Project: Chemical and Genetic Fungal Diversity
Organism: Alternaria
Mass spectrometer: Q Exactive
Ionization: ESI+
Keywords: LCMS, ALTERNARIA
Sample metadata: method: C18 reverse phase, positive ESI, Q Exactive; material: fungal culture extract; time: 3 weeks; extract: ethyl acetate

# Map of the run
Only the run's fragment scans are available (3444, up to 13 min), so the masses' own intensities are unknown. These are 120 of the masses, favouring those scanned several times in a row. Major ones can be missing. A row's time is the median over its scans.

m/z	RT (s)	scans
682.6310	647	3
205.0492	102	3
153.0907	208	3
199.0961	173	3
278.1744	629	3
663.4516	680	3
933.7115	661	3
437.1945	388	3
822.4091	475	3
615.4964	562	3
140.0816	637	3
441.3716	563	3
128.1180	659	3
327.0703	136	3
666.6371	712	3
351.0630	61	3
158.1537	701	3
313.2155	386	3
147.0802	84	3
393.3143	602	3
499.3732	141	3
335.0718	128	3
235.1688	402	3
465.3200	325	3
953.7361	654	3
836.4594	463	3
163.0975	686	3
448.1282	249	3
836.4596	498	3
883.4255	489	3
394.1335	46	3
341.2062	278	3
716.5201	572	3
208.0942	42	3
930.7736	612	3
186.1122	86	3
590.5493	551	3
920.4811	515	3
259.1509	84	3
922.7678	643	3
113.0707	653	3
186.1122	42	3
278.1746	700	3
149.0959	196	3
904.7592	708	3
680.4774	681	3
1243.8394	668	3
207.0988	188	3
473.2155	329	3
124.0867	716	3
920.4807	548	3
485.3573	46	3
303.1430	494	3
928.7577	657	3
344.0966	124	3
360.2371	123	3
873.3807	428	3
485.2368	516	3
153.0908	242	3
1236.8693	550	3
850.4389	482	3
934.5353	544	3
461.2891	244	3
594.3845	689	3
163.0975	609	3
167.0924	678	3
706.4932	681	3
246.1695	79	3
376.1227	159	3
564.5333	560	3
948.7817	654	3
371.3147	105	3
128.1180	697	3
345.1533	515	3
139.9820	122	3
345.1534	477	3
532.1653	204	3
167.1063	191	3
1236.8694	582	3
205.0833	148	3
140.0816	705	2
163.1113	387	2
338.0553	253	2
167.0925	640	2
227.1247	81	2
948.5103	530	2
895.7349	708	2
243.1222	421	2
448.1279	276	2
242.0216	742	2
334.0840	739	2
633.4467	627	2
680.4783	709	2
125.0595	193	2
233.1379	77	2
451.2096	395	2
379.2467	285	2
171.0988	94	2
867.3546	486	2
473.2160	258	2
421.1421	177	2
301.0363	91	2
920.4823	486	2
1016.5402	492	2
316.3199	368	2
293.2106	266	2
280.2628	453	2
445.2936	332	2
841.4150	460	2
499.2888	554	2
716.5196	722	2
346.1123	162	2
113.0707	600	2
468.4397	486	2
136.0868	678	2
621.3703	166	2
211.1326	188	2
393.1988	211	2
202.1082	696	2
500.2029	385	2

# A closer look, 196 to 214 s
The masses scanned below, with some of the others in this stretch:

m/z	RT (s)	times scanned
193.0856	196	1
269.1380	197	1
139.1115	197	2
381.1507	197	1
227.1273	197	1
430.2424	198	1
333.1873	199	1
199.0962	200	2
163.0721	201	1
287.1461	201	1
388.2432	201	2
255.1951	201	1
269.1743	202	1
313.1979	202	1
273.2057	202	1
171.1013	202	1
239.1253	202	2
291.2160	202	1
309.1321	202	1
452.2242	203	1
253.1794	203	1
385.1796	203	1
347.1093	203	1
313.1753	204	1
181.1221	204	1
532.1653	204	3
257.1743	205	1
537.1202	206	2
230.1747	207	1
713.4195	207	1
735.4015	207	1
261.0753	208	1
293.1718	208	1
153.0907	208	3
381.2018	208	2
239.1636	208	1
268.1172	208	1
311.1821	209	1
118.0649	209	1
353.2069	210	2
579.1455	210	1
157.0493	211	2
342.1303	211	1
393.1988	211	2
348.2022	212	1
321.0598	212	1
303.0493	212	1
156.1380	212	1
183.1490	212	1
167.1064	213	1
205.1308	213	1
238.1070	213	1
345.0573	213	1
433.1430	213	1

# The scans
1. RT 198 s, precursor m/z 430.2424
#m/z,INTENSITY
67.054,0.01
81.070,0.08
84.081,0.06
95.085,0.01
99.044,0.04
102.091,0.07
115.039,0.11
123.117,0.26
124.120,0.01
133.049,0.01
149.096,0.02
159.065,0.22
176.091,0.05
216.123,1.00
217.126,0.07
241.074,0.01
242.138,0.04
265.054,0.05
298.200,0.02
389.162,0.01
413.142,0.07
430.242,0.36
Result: [M+H]+ of C21H35NO8, probably COC(=O)CCC(=O)OCCN1C(C)(C)CC(OC(=O)CCC(=O)OC)CC1(C)C. Confidence 0.78. Class: Carboxylic acids and derivatives.
Candidates for C21H35NO8 [M+H]+, with the chance of each:
0.78 COC(=O)CCC(=O)OCCN1C(C)(C)CC(OC(=O)CCC(=O)OC)CC1(C)C
0.22 not listed

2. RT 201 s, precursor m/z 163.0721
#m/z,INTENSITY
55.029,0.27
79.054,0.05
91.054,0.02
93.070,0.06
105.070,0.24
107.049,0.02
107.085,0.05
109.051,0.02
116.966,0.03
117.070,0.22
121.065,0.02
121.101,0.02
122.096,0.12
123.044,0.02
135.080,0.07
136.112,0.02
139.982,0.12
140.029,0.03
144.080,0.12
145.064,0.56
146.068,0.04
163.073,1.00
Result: Best ion formula, uncertain: C8H12NaO2+. This ion alone may not settle the call.

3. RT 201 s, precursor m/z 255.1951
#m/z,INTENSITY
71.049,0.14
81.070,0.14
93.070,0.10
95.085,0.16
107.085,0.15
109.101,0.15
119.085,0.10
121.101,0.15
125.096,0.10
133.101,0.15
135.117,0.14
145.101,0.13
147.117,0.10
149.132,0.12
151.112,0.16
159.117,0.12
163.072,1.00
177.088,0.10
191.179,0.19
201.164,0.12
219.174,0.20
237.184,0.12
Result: Ion C15H27O3+, likely [M+H]+ of C15H26O3; structure open. Confidence 0.82.

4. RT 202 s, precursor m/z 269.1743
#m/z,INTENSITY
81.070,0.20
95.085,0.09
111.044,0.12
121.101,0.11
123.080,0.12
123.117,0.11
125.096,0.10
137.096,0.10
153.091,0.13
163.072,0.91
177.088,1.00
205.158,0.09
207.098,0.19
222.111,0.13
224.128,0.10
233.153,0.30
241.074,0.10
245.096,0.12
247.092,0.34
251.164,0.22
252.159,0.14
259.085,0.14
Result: The ion is C15H25O4+. This scan alone may not settle the call. Some main peaks are unassigned, so the spectrum may be mixed.

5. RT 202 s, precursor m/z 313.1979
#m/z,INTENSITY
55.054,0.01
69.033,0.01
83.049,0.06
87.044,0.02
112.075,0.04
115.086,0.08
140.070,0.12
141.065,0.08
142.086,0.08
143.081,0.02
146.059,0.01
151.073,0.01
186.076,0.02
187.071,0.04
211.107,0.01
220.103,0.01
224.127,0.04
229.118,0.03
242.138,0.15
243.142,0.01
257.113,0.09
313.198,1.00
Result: The ion is C15H30NaO5+. This ion alone may not settle the call.

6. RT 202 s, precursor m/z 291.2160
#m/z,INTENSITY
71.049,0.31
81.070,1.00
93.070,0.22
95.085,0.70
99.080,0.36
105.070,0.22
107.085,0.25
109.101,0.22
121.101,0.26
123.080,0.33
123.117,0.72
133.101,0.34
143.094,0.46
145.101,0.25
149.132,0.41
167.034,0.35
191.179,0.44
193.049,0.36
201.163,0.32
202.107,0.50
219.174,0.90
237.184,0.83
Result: Ion C15H31O5+, likely [M+H]+ of C15H30O5; structure open. Confidence 0.79.

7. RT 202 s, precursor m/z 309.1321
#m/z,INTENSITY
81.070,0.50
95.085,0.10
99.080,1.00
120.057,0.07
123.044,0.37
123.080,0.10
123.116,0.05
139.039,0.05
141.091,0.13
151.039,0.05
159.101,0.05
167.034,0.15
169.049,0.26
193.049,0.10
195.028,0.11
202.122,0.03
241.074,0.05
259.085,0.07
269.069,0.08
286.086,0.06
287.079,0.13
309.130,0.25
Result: Tentatively 11-Hydroxycurvularin, CC1CCCC(O)CC(=O)c2c(O)cc(O)cc2CC(=O)O1 (C16H20O6, [M+H]+). Confidence 0.67.
Candidates for C16H20O6 [M+H]+, with the chance of each:
0.67 11-Hydroxycurvularin, CC1CCCC(O)CC(=O)c2c(O)cc(O)cc2CC(=O)O1
0.09 Curvulone C, CC1CCCC(CC(=O)c2c(O)cc(O)cc2CC(=O)O)O1
0.04 Sumalactone D, CC(O)C1CCCCC(=O)c2c(O)cc(O)cc2CC(=O)O1
0.20 not listed

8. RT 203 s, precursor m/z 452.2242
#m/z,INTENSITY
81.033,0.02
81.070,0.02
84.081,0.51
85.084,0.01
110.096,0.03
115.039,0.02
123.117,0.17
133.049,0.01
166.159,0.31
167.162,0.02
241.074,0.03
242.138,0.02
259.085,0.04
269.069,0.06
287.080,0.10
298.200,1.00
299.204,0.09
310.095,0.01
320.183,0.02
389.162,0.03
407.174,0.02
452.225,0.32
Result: Appears at about the same time as scan 1, and the two masses fit one molecule, C21H35NO8, as [M+H]+ there and [M+Na]+ here. Tentatively COC(=O)CCC(=O)OCCN1C(C)(C)CC(OC(=O)CCC(=O)OC)CC1(C)C (C21H35NO8, [M+Na]+). Confidence 0.52.
Candidates for C21H35NO8 [M+Na]+, with the chance of each:
0.52 COC(=O)CCC(=O)OCCN1C(C)(C)CC(OC(=O)CCC(=O)OC)CC1(C)C
0.48 not listed

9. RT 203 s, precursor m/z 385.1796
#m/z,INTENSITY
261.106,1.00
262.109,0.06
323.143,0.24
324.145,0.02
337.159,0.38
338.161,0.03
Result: Best ion formula, uncertain: C13H26N6NaO6+. Confidence 0.67.
Candidates for C13H26N6O6 [M+Na]+, with the chance of each:
0.32 COCN(COC)c1nc(N(CO)CO)nc(N(COC)COC)n1
0.12 COCN(CO)c1nc(N(CO)COC)nc(N(COC)COC)n1
0.56 not listed

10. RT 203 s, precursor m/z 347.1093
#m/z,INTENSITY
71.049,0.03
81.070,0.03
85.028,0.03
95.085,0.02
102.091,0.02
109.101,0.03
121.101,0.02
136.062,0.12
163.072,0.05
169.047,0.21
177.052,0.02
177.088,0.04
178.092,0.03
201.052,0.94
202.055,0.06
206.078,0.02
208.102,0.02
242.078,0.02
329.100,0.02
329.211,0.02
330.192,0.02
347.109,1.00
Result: Ion C16H20NaO7+, likely [M+Na]+ of C16H20O7; structure open. Confidence 0.95.

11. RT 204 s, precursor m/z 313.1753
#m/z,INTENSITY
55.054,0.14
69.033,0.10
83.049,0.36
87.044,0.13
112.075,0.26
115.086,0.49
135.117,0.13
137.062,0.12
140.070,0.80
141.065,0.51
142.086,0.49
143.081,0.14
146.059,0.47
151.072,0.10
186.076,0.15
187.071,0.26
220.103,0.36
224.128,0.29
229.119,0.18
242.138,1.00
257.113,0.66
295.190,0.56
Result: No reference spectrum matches. Ranked ion formulas (unconfirmed): C15H25N2O5+ 0.17. Losses from the precursor: C4H8 to 257.113. By mass alone: 142.086 C7H12NO2+, 141.065 C6H9N2O2+, 140.070 C7H10NO2+, 115.086 C5H11N2O+, 83.049 C5H7O+.

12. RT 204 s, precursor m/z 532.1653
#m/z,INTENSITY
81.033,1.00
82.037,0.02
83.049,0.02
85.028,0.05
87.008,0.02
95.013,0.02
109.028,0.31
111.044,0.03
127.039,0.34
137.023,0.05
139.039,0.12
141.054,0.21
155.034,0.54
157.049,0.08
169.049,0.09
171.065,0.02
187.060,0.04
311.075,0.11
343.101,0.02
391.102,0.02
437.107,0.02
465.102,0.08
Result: Ion C22H30NO14+, likely [M+NH4]+ of C22H26O14; structure open. Confidence 0.83.

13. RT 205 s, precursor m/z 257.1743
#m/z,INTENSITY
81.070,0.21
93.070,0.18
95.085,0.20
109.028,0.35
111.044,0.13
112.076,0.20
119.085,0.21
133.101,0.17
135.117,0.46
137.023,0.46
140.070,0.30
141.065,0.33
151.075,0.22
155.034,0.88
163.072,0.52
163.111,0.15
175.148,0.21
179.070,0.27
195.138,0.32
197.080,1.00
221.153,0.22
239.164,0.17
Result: Ion C14H25O4+, likely [M+H]+ of C14H24O4; structure open.

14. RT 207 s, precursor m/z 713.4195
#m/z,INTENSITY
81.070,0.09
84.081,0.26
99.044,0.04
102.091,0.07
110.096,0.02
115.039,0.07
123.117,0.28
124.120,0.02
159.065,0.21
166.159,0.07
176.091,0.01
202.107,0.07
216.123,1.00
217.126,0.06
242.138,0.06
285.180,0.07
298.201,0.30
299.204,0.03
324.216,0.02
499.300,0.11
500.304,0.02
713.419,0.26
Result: Best ion formula, uncertain: C36H61N2O12+. Confidence 0.67.

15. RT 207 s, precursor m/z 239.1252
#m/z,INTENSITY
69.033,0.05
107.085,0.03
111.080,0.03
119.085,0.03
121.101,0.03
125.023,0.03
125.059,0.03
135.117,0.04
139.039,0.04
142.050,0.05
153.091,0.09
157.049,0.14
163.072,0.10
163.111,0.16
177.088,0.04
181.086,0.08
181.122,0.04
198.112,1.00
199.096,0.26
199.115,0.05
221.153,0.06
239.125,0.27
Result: The ion is C11H20NaO4+. This ion alone may not settle the call. Some main peaks are unassigned, so the spectrum may be mixed.

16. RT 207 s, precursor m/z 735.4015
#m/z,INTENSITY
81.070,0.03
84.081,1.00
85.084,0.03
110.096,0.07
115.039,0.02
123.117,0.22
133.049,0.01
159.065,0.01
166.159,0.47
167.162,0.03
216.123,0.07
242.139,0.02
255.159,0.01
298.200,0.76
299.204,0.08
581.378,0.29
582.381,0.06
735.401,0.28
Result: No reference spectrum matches. No confident formula. By mass alone: 166.159 C11H20N+, 123.117 C9H15+, 110.096 C7H12N+, 84.081 C5H10N+. Often a marker: 84.081 (lysine or pipecolate immonium); isomers are possible.

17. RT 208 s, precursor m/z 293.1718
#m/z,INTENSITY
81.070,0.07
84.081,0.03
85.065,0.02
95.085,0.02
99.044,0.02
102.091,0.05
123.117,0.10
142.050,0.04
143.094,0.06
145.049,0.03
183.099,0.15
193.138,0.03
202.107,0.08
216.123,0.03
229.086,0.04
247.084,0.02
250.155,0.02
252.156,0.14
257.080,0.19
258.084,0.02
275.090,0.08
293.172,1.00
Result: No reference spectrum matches. No confident formula. By mass alone: 145.049 C6H9O4+, 123.117 C9H15+, 102.091 C5H12NO+, 84.081 C5H10N+, 81.070 C6H9+. Often a marker: 84.081 (lysine or pipecolate immonium); isomers are possible.

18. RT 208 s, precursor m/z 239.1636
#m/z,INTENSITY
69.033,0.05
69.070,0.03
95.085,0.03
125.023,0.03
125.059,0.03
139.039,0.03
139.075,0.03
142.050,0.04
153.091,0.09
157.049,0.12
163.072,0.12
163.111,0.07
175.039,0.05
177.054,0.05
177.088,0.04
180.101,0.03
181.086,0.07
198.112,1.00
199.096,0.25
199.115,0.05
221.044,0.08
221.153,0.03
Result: The ion is C14H23O3+. This scan alone may not settle the call. Some main peaks are unassigned, so the spectrum may be mixed.

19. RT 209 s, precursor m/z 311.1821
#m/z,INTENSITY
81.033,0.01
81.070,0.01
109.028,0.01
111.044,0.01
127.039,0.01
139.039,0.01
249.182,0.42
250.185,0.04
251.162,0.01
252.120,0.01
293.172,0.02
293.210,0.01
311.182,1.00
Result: Ion C15H28NaO5+, likely [M+Na]+ of C15H28O5; structure open. Confidence 0.99.
Candidates for C15H28O5 [M+Na]+, with the chance of each:
0.18 3-hydroxypentadecanedioic acid, O=C(O)CCCCCCCCCCCC(O)CC(=O)O
0.82 not listed

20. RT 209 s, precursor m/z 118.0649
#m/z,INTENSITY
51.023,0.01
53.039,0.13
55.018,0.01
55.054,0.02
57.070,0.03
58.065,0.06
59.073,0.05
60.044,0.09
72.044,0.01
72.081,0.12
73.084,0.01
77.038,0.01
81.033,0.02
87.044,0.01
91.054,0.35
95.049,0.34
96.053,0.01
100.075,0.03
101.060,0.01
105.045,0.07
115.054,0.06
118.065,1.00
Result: The ion is C8H8N+. This scan alone may not settle the call.

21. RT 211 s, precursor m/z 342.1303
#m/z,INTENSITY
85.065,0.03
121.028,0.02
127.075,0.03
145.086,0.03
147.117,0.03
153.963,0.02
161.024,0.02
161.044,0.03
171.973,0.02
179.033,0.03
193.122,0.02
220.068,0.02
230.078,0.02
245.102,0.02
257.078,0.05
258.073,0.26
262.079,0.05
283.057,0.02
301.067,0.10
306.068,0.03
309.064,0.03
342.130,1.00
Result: Best ion formula, uncertain: C17H21NNaO5+. Confidence 0.87.

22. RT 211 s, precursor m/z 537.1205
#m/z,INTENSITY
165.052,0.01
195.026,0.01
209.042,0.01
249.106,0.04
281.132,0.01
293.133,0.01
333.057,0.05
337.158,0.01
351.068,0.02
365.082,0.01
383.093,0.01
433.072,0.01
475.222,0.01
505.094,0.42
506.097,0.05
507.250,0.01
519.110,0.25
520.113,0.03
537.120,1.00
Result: Comes out with scan 12, and together they fit one molecule, C22H26O14, as [M+NH4]+ there and [M+Na]+ here. That would make the ion C22H26NaO14+.

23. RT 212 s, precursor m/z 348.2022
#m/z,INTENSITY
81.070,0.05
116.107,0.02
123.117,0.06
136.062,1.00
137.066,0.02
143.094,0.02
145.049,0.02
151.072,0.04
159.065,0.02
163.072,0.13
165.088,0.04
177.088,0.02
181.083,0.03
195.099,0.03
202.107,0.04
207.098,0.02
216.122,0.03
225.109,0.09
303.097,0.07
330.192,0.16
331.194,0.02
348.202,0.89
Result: Ion C17H26N5O3+, likely [M+H]+ of C17H25N5O3; structure open. Confidence 0.74.
Candidates for C17H25N5O3 [M+H]+, with the chance of each:
0.16 O=C(O)CCCCCCCCCCC(=O)Nc1ncnc2nc[nH]c12 (in silico)
0.84 not listed

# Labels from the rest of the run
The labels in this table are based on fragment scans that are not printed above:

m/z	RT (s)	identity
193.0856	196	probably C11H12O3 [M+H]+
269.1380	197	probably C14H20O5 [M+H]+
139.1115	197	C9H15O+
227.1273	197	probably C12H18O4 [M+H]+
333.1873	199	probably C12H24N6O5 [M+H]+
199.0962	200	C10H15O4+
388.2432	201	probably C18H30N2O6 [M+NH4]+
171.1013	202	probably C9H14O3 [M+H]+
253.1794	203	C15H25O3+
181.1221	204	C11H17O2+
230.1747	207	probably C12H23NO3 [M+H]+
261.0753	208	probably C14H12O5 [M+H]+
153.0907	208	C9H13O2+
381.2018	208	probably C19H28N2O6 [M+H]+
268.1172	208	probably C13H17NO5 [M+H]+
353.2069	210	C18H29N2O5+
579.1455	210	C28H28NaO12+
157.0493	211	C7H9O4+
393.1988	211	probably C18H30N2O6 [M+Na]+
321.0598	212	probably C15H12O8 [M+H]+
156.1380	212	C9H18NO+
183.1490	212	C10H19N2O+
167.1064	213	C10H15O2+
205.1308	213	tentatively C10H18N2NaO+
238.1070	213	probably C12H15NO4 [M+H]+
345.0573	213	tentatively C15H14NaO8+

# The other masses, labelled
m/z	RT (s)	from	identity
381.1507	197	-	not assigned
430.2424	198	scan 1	likely COC(=O)CCC(=O)OCCN1C(C)(C)CC(OC(=O)CCC(=O)OC)CC1(C)C, C21H35NO8 [M+H]+, usually a lab contaminant
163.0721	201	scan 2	tentatively C8H12NaO2+
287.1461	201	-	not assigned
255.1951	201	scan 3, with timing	probably [M+H-2H2O]+ of the molecule that gives 291.2160 (C15H30O5)
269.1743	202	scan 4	probably C15H25O4+ (the spectrum may be mixed)
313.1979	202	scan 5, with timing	probably [M+Na]+ of the molecule that gives 291.2160 (C15H30O5)
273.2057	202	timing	probably [M+H-H2O]+ of the molecule that gives 291.2160 (C15H30O5)
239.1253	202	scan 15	probably C11H20NaO4+ (the spectrum may be mixed)
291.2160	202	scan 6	probably C15H30O5 [M+H]+
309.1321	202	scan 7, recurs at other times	tentatively 11-Hydroxycurvularin, C16H20O6 [M+H]+ (perhaps background, or a peak's tail)
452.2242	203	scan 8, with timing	probably [M+Na]+ of the molecule that gives 430.2424 (C21H35NO8), usually a lab contaminant
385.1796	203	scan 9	tentatively C13H26N6NaO6+
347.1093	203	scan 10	probably C16H20O7 [M+Na]+
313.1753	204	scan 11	not assigned
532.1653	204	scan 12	probably C22H26O14 [M+NH4]+
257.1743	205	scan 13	probably C14H24O4 [M+H]+
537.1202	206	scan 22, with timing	probably [M+Na]+ of the molecule that gives 532.1653 (C22H26O14)
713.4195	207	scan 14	tentatively C36H61N2O12+
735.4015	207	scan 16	not assigned
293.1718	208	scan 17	not assigned
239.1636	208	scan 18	probably C14H23O3+ (the spectrum may be mixed)
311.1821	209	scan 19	probably C15H28O5 [M+Na]+
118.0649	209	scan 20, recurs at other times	probably C8H8N+ (perhaps background, or a peak's tail)
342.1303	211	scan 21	tentatively C17H21NNaO5+
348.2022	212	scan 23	probably C17H25N5O3 [M+H]+
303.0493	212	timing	probably [M+H-H2O]+ of the molecule that gives 321.0598 (C15H12O8)
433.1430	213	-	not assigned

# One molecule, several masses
- At 198 s, 2 masses probably come from one molecule, likely COC(=O)CCC(=O)OCCN1C(C)(C)CC(OC(=O)CCC(=O)OC)CC1(C)C (C21H35NO8), usually a lab contaminant: 430.2424 [M+H]+ and 452.2242 [M+Na]+.
- At 202 s, 4 masses probably come from one molecule, C15H30O5: 291.2160 [M+H]+, 313.1979 [M+Na]+, 273.2057 [M+H-H2O]+ and 255.1951 [M+H-2H2O]+.
- At 204 s, 2 masses probably come from one molecule, C22H26O14: 532.1653 [M+NH4]+ and 537.1202 [M+Na]+.
- At 212 s, 2 masses probably come from one molecule, C15H12O8: 321.0598 [M+H]+ and 303.0493 [M+H-H2O]+.